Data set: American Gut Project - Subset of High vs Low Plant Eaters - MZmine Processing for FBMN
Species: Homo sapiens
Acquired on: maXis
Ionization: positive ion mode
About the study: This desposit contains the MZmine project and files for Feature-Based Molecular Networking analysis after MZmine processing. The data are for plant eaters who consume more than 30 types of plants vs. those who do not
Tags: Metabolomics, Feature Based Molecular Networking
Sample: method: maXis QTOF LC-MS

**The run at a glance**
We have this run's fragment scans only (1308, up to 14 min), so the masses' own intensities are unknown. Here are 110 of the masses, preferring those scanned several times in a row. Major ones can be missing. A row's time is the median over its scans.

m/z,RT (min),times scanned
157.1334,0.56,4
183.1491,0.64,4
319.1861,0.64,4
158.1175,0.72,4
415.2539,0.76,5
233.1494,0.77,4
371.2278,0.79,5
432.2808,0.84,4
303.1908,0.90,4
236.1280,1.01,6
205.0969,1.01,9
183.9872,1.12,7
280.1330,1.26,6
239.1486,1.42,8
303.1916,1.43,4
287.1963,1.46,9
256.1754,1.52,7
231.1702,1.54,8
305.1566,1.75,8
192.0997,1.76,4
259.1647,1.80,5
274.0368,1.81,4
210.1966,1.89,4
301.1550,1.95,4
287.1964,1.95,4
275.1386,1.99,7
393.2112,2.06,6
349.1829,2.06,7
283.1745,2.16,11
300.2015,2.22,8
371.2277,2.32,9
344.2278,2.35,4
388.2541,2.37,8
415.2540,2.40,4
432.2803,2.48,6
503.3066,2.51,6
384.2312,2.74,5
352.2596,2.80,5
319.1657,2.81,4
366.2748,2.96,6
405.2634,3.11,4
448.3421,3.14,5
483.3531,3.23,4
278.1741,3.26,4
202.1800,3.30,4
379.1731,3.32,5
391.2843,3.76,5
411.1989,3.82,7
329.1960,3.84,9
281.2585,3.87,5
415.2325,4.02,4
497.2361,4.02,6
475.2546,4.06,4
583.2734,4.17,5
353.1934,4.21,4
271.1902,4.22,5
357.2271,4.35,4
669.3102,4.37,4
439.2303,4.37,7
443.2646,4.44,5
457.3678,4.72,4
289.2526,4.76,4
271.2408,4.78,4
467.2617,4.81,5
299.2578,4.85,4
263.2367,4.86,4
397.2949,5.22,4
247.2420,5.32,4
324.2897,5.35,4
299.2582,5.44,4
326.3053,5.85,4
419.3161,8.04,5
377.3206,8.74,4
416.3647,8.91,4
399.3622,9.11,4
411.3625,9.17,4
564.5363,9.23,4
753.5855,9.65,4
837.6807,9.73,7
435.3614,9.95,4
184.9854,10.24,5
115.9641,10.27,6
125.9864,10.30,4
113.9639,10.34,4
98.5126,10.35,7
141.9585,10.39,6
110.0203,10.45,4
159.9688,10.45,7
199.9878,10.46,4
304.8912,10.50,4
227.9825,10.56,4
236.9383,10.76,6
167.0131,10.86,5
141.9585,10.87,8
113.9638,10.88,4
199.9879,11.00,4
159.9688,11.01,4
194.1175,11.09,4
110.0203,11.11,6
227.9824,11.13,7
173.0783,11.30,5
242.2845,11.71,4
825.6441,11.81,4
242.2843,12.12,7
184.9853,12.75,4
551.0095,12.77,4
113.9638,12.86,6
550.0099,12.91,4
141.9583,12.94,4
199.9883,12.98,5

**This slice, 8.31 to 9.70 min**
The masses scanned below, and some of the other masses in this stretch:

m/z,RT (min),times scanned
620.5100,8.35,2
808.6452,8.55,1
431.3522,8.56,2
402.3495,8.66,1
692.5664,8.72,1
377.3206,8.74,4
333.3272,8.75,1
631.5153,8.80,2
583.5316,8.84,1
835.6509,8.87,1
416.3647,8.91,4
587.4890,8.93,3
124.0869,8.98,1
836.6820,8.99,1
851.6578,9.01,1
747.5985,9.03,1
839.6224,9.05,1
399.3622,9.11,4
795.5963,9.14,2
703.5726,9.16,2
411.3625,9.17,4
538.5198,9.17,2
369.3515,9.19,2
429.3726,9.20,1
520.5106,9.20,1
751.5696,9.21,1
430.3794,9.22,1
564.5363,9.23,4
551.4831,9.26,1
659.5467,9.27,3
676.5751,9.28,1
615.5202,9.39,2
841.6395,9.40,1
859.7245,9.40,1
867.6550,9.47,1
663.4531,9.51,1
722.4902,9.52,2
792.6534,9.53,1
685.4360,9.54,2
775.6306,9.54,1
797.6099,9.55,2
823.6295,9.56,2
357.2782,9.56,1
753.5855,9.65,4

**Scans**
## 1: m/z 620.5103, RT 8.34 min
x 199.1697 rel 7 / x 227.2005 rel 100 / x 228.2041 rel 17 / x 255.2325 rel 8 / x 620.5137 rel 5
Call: Tentatively CCCCCCCCCCCC(=O)OCCOCCOCCOCCOCCOC(=O)CCCCCCCCCCC or a related isomer (C34H66O8, [M+NH4]+). (p = 0.57). Likely class: Fatty Acyls.
Annotated peaks: 199.1697: C12H23O2+; 227.2005: C14H27O2+; 255.2325: C16H31O2+; 620.5137: C34H70NO8+ precursor

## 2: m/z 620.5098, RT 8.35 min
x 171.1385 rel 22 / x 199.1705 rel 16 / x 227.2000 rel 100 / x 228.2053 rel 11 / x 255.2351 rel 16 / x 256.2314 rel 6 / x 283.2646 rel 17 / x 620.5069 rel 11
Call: Tentatively CCCCCCCCCCCCCCCC(=O)OCCOCCOCCOCCOCCOC(=O)CCCCCCC or a related isomer (C34H66O8, [M+NH4]+). (p = 0.52). Likely class: Fatty Acyls.
Annotated peaks: 171.1385: C10H19O2+; 227.2000: C14H27O2+; 283.2646: C18H35O2+; 620.5069: C34H70NO8+ precursor

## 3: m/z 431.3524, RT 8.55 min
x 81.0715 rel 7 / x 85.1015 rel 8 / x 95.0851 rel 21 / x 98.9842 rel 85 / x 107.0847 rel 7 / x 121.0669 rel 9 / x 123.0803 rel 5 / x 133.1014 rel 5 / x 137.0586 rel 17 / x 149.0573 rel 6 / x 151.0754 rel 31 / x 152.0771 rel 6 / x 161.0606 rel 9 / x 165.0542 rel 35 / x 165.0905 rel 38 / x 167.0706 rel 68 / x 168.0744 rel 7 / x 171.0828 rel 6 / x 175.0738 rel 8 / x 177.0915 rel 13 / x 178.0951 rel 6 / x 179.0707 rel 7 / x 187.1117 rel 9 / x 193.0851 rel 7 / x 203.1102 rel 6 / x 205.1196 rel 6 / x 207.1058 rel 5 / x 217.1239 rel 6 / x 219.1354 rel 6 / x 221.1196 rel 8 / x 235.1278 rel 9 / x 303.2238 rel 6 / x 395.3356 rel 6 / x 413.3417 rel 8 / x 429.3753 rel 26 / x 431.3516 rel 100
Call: Ion formula probably C28H47O3+. A better scan would help confirm this. (p = 0.72).
Annotated peaks: 85.1015: C6H13+; 95.0851: C7H11+; 107.0847: C8H11+; 123.0803: C8H11O+; 133.1014: C10H13+; 151.0754: C9H11O2+; 161.0606: C10H9O2+; 165.0542: C9H9O3+; 165.0905: C10H13O2+; 167.0706: C9H11O3+; 177.0915: C11H13O2+; 179.0707: C10H11O3+; 187.1117: C13H15O+; 193.0851: C11H13O3+; 413.3417: C28H45O2+; 431.3516: C28H47O3+ precursor

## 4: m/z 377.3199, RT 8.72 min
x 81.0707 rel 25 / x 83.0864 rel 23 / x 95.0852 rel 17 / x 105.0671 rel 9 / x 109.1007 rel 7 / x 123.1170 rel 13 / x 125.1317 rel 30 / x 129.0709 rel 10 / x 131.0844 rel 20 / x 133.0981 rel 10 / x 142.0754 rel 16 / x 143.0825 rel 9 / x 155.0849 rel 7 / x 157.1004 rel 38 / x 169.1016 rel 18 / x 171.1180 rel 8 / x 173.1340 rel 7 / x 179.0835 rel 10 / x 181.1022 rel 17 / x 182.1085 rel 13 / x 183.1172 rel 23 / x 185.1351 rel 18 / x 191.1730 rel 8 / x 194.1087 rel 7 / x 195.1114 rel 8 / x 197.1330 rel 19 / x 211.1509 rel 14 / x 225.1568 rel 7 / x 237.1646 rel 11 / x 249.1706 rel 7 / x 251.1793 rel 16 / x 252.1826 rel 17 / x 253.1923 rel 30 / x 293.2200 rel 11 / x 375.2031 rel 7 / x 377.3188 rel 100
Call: The ion is C28H41+. (p = 0.97). Likely class: Steroids and steroid derivatives. A better scan would help confirm this.
Annotated peaks: 81.0707: C6H9+; 83.0864: C6H11+; 95.0852: C7H11+; 109.1007: C8H13+; 123.1170: C9H15+; 125.1317: C9H17+; 129.0709: C10H9+; 155.0849: C12H11+; 157.1004: C12H13+; 169.1016: C13H13+; 181.1022: C14H13+; 182.1085: C14H14+•; 183.1172: C14H15+; 194.1087: C15H14+•; 197.1330: C15H17+; 237.1646: C18H21+; 251.1793: C19H23+; 377.3188: C28H41+ precursor

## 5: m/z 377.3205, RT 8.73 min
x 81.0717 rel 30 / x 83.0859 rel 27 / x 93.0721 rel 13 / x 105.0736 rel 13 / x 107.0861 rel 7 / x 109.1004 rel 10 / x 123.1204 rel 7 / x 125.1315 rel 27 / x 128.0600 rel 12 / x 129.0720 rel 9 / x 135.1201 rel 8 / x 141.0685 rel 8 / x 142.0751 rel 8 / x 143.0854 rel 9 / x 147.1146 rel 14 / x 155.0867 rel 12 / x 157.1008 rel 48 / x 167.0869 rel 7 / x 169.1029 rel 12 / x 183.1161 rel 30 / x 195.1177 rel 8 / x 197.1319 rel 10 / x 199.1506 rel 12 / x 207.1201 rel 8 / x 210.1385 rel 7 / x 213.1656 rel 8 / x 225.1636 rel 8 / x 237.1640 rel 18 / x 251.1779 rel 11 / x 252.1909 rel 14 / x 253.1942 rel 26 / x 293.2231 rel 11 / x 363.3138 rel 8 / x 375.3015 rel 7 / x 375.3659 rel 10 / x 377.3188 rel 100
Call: Ion formula probably C28H41+. A better scan would help confirm this.

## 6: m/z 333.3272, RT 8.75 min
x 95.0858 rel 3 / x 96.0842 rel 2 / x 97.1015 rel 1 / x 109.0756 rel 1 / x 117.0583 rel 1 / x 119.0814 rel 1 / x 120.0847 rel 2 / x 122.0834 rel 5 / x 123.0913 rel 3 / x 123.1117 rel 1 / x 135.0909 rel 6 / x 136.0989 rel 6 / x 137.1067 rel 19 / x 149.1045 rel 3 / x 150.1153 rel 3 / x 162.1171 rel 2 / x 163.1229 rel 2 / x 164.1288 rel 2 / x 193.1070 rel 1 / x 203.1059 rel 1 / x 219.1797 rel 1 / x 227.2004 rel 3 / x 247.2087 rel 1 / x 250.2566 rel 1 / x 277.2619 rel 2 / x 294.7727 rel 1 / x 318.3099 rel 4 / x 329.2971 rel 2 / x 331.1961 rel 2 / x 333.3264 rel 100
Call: Ion formula probably C22H41N2+. (p = 0.57).
Annotated peaks: 95.0858: C7H11+; 97.1015: C7H13+; 109.0756: C6H9N2+; 122.0834: C7H10N2+•; 123.0913: C7H11N2+; 135.0909: C8H11N2+; 136.0989: C8H12N2+•; 137.1067: C8H13N2+; 150.1153: C9H14N2+•; 163.1229: C10H15N2+; 333.3264: C22H41N2+ precursor

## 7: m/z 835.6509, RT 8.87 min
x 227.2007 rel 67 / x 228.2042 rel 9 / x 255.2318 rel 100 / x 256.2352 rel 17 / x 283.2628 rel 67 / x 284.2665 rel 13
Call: Tentatively CCCCCCCCCCCCCCCC(=O)OCCOCCOCCOCCOCCOCCOCCOCCOCCOC(=O)CCCCCCCCCCC or a related isomer (C46H90O12, [M+H]+). (p = 0.67).
Annotated peaks: 227.2007: C14H27O2+; 255.2318: C16H31O2+; 283.2628: C18H35O2+

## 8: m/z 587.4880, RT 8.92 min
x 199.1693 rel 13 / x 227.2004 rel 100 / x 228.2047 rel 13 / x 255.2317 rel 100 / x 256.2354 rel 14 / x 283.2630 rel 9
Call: Ion formula probably C34H67O7+. (p = 0.90).
Annotated peaks: 199.1693: C12H23O2+; 227.2004: C14H27O2+; 255.2317: C16H31O2+; 283.2630: C18H35O2+

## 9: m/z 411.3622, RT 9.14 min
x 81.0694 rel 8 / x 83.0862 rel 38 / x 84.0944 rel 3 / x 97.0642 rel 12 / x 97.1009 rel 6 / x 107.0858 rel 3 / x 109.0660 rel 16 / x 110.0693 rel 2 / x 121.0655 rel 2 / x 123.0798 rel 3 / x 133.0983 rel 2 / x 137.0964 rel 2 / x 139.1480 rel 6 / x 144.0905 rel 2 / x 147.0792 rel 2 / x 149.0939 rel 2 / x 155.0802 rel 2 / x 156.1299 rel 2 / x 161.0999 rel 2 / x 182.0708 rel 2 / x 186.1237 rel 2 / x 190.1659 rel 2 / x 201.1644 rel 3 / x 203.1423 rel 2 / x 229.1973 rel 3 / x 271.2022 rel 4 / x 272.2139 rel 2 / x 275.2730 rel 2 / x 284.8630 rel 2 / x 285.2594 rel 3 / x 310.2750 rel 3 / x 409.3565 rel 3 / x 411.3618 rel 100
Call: Likely formula C29H46O ([M+H]+, ion C29H47O+). (p = 0.92). Likely class: Steroids and steroid derivatives.
Annotated peaks: 81.0694: C6H9+; 83.0862: C6H11+; 97.0642: C6H9O+; 97.1009: C7H13+; 107.0858: C8H11+; 121.0655: C8H9O+; 123.0798: C8H11O+; 137.0964: C9H13O+; 139.1480: C10H19+; 201.1644: C15H21+; 203.1423: C14H19O+; 275.2730: C20H35+; 411.3618: C29H47O+ precursor
Structure candidates for C29H46O [M+H]+, most likely first: Stigmasta-4,22-dien-3-one, CCC(C=CC(C)C1CCC2C3CCC4=CC(=O)CCC4(C)C3CCC12C)C(C)C 0.49; C=C(C)C(C)(C)CCC(C)C1CCC2C3CCC4=CC(=O)CCC4(C)C3CCC12C 0.04; CCC(=CCC(C)C)C(C)C1CCC2C3CCC4=CC(=O)CCC4(C)C3CCC12C 0.04; not listed 0.43

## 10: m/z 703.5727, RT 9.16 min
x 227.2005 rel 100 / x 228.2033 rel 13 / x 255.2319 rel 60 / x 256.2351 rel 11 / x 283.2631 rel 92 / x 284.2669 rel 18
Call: [M+H]+ of C40H78O9; probably CCCCCCCCCCCCCCCC(=O)OCCOCCOCCOCCOCCOCCOC(=O)CCCCCCCCCCC or a near isomer. (p = 0.72).
Annotated peaks: 227.2005: C14H27O2+; 255.2319: C16H31O2+; 283.2631: C18H35O2+

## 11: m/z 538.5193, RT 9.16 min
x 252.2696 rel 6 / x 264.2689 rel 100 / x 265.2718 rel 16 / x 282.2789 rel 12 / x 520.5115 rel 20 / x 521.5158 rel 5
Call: Fragments are those of a ceramide. Mass fits Cer 18:1;O2/16:0, C34H67NO3, as [M+H]+.
Annotated peaks: 252.2696: C17H34N+; 264.2689: C18H34N+; 282.2789: C18H36NO+; 520.5115: C34H66NO2+

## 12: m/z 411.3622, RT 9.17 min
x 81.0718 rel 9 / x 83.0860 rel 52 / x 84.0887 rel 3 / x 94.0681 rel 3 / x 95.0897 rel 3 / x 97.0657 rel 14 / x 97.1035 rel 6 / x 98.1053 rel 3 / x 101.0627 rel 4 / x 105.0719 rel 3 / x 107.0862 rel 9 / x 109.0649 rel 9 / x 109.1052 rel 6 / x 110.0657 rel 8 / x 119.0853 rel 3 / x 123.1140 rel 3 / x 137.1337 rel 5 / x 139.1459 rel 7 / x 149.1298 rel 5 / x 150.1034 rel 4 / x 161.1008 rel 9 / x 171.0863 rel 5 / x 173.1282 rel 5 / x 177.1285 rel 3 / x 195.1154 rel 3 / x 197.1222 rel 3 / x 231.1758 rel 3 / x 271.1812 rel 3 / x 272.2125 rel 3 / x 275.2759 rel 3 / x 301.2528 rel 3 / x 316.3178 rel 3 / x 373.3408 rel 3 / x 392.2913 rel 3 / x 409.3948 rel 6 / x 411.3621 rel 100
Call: Ion formula probably C29H47O+. (p = 0.78).
Annotated peaks: 83.0860: C6H11+; 97.0657: C6H9O+; 107.0862: C8H11+; 109.0649: C7H9O+; 119.0853: C9H11+; 301.2528: C21H33O+; 411.3621: C29H47O+ precursor
Structure candidates for C29H46O [M+H]+, most likely first: Stigmasta-4,22-dien-3-one, CCC(C=CC(C)C1CCC2C3CCC4=CC(=O)CCC4(C)C3CCC12C)C(C)C 0.21; CC(C)=C(C)CCC(C)C1CCC2C3C(C)CC4=CC(=O)CCC4(C)C3CCC12C 0.13; C=C(C)C(C)CCC(C)C1CCC2C3=CC=C4C(C)C(O)CCC4(C)C3CCC21C 0.05; CCC(=CCC(C)C1CCC2C3CCC4=CC(=O)CCC4(C)C3CCC12C)C(C)C 0.04; not listed 0.57

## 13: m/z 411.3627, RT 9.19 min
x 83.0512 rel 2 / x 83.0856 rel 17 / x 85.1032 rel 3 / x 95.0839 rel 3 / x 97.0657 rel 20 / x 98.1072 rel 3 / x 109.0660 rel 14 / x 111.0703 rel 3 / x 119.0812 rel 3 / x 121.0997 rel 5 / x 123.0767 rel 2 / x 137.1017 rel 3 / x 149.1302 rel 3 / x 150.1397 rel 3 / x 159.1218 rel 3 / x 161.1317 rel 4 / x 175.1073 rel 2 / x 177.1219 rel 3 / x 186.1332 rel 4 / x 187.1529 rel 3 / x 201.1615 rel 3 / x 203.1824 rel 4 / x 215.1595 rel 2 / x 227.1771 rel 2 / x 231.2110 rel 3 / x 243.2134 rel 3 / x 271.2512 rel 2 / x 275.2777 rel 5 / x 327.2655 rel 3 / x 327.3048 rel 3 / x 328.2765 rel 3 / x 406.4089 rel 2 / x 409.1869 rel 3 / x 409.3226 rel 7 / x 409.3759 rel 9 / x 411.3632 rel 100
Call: Ion formula probably C29H47O+.

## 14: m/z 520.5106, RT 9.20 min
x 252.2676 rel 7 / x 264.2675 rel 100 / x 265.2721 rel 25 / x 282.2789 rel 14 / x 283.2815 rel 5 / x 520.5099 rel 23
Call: Comes out with scan 11, and together they fit one molecule, C34H67NO3, as [M+H]+ there and [M+H-H2O]+ here. That would make the ion C34H66NO2+.

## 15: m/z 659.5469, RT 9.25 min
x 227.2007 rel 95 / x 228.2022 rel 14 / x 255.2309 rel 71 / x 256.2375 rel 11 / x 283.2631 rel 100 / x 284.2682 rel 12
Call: Ion formula probably C38H75O8+. Another ion of the same compound would help confirm this. (p = 0.86).
Annotated peaks: 227.2007: C14H27O2+; 255.2309: C16H31O2+; 283.2631: C18H35O2+

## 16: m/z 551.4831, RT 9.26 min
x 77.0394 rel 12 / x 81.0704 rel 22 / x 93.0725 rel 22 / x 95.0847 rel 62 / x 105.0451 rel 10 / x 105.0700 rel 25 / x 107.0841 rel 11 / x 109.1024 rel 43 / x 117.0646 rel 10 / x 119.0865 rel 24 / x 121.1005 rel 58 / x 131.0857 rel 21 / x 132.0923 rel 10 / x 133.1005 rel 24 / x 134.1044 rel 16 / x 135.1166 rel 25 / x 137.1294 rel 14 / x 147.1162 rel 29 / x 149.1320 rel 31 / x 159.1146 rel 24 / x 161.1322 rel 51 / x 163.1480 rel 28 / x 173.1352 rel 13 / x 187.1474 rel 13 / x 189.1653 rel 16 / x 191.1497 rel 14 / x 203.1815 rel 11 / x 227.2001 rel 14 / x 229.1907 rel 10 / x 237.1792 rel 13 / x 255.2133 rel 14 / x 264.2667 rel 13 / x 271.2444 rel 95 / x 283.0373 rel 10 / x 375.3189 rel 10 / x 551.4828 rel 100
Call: Small ions: 163.1480 C12H19+, 161.1322 C12H17+, 149.1320 C11H17+, 147.1162 C11H15+, 135.1166 C10H15+, 133.1005 C10H13+, 131.0857 C10H11+, 105.0700 C8H9+, 105.0451 C6H5N2+, 81.0704 C6H9+. Formula: undetermined. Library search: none.

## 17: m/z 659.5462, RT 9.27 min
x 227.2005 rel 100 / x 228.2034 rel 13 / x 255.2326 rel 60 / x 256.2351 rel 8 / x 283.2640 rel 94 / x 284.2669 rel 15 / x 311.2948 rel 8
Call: The ion is C38H75O8+. Another ion of the same compound would help confirm this. (p = 0.93).
Annotated peaks: 227.2005: C14H27O2+; 255.2326: C16H31O2+; 283.2640: C18H35O2+; 311.2948: C20H39O2+

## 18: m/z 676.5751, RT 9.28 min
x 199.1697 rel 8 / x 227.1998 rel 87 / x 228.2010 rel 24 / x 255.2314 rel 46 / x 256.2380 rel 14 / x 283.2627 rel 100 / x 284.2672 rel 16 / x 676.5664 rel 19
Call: [M+NH4]+ of C38H74O8; probably CCCCCCCCCCCCCCCC(=O)OCCOCCOCCOCCOCCOC(=O)CCCCCCCCCCC or a near isomer. (p = 0.71).
Annotated peaks: 199.1697: C12H23O2+; 227.1998: C14H27O2+; 255.2314: C16H31O2+; 283.2627: C18H35O2+; 676.5664: C38H78NO8+ precursor

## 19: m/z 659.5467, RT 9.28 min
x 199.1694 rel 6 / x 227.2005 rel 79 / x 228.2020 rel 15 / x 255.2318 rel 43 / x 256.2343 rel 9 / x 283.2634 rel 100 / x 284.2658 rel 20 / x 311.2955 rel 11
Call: Elutes with scan 18, and the two masses fit one molecule, C38H74O8, as [M+NH4]+ there and [M+H]+ here. The ion is then C38H75O8+.
Annotated peaks: 199.1694: C12H23O2+; 227.2005: C14H27O2+; 255.2318: C16H31O2+; 283.2634: C18H35O2+; 311.2955: C20H39O2+

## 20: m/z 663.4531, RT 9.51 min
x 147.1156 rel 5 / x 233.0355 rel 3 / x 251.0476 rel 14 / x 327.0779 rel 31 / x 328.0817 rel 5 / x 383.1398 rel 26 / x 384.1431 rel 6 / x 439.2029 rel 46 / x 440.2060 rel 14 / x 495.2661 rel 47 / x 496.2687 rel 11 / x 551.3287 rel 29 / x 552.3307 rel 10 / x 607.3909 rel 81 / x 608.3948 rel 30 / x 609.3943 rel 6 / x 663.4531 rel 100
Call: [M+H]+ of Tris(2,4-di-tert-butylphenyl)phosphate (C42H63O4P); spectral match. CC(C)(C)c1ccc(OP(=O)(Oc2ccc(C(C)(C)C)cc2C(C)(C)C)Oc2ccc(C(C)(C)C)cc2C(C)(C)C)c(C(C)(C)C)c1. (Organic phosphoric acids and derivatives).
Annotated peaks: 327.0779: C18H16O4P+; 383.1398: C22H24O4P+; 439.2029: C26H32O4P+; 495.2661: C30H40O4P+; 551.3287: C34H48O4P+; 607.3909: C38H56O4P+; 663.4531: C42H64O4P+ precursor

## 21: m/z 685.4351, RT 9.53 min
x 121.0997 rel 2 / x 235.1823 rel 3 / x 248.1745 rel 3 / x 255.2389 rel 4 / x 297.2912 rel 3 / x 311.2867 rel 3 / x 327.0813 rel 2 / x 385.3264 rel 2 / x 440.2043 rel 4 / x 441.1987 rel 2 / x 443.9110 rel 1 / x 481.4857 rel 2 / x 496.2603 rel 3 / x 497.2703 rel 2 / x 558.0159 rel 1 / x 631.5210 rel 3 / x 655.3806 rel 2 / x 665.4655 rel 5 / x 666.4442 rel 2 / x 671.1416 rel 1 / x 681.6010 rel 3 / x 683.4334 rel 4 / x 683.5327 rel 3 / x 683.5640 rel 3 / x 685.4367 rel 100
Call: Comes out with scan 20, and together they fit one molecule, C42H63O4P, as [M+H]+ there and [M+Na]+ here. So this ion is probably C42H63NaO4P+.

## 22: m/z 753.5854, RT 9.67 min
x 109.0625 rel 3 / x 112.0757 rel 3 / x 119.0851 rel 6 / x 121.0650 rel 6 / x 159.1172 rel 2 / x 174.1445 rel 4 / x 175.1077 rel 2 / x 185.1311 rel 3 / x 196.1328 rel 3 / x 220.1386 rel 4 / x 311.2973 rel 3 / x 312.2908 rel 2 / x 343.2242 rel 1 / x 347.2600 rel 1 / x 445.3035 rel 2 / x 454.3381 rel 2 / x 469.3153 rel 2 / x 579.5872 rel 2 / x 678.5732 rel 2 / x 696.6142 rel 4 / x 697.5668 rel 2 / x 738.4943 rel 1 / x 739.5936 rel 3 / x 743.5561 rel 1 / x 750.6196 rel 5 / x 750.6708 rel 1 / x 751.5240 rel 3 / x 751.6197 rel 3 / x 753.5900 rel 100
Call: Small ions: 159.1172 C12H15+, 121.0650 C8H9O+, 119.0851 C9H11+, 112.0757 C6H10NO+. Formula: undetermined. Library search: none.

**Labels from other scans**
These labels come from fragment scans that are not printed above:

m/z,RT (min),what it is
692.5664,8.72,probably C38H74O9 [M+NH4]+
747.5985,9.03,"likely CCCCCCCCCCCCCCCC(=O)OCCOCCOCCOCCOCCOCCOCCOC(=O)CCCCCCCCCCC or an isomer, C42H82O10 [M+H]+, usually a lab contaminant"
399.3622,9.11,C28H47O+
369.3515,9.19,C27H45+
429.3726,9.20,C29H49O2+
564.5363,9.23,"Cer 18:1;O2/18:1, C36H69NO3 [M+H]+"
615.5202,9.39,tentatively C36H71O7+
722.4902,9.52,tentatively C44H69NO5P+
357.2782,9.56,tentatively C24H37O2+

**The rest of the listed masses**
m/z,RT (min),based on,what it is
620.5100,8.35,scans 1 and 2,"tentatively CCCCCCCCCCCC(=O)OCCOCCOCCOCCOCCOC(=O)CCCCCCCCCCC or an isomer, C34H66O8 [M+NH4]+, usually a lab contaminant"
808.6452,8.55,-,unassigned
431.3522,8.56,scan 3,tentatively C28H47O3+
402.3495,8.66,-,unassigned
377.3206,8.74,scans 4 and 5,probably C28H41+
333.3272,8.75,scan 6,tentatively C22H41N2+
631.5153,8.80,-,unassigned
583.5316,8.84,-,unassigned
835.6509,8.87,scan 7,"tentatively CCCCCCCCCCCCCCCC(=O)OCCOCCOCCOCCOCCOCCOCCOCCOCCOC(=O)CCCCCCCCCCC or an isomer, C46H90O12 [M+H]+, usually a lab contaminant"
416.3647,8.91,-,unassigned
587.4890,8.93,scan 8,tentatively C34H67O7+
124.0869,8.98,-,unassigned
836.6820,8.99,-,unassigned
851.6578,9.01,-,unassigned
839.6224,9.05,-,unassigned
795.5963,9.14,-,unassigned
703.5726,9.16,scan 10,"likely CCCCCCCCCCCCCCCC(=O)OCCOCCOCCOCCOCCOCCOC(=O)CCCCCCCCCCC or an isomer, C40H78O9 [M+H]+, usually a lab contaminant"
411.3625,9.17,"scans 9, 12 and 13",probably C29H46O [M+H]+
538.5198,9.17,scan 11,"Cer 18:1;O2/16:0, C34H67NO3 [M+H]+"
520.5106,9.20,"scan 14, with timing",probably [M+H-H2O]+ of the molecule that gives 538.5198 (Cer 18:1;O2/16:0)
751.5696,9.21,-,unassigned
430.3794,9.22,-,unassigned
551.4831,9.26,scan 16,unassigned
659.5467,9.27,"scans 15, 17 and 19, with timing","probably [M+H]+ of the molecule that gives 676.5751 (C38H74O8), usually a lab contaminant"
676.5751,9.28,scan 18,"likely CCCCCCCCCCCCCCCC(=O)OCCOCCOCCOCCOCCOC(=O)CCCCCCCCCCC or an isomer, C38H74O8 [M+NH4]+, usually a lab contaminant"
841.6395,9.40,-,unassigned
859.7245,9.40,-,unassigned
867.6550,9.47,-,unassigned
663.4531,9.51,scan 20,"putatively Tris(2,4-di-tert-butylphenyl)phosphate, C42H63O4P [M+H]+, usually a lab contaminant"
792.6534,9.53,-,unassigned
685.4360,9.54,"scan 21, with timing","probably [M+Na]+ of the molecule that gives 663.4531 (putatively Tris(2,4-di-tert-butylphenyl)phosphate), usually a lab contaminant"
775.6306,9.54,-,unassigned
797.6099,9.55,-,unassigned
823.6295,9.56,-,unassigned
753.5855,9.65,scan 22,unassigned

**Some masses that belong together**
- At 9.17 min, 2 masses probably come from one molecule, Cer 18:1;O2/16:0 (C34H67NO3): 538.5198 [M+H]+ and 520.5106 [M+H-H2O]+.
- At 9.28 min, 2 masses probably come from one molecule, likely CCCCCCCCCCCCCCCC(=O)OCCOCCOCCOCCOCCOC(=O)CCCCCCCCCCC or an isomer (C38H74O8), usually a lab contaminant: 676.5751 [M+NH4]+ and 659.5467 [M+H]+.
- At 9.51 min, 2 masses probably come from one molecule, putatively Tris(2,4-di-tert-butylphenyl)phosphate (C42H63O4P), usually a lab contaminant: 663.4531 [M+H]+ and 685.4360 [M+Na]+.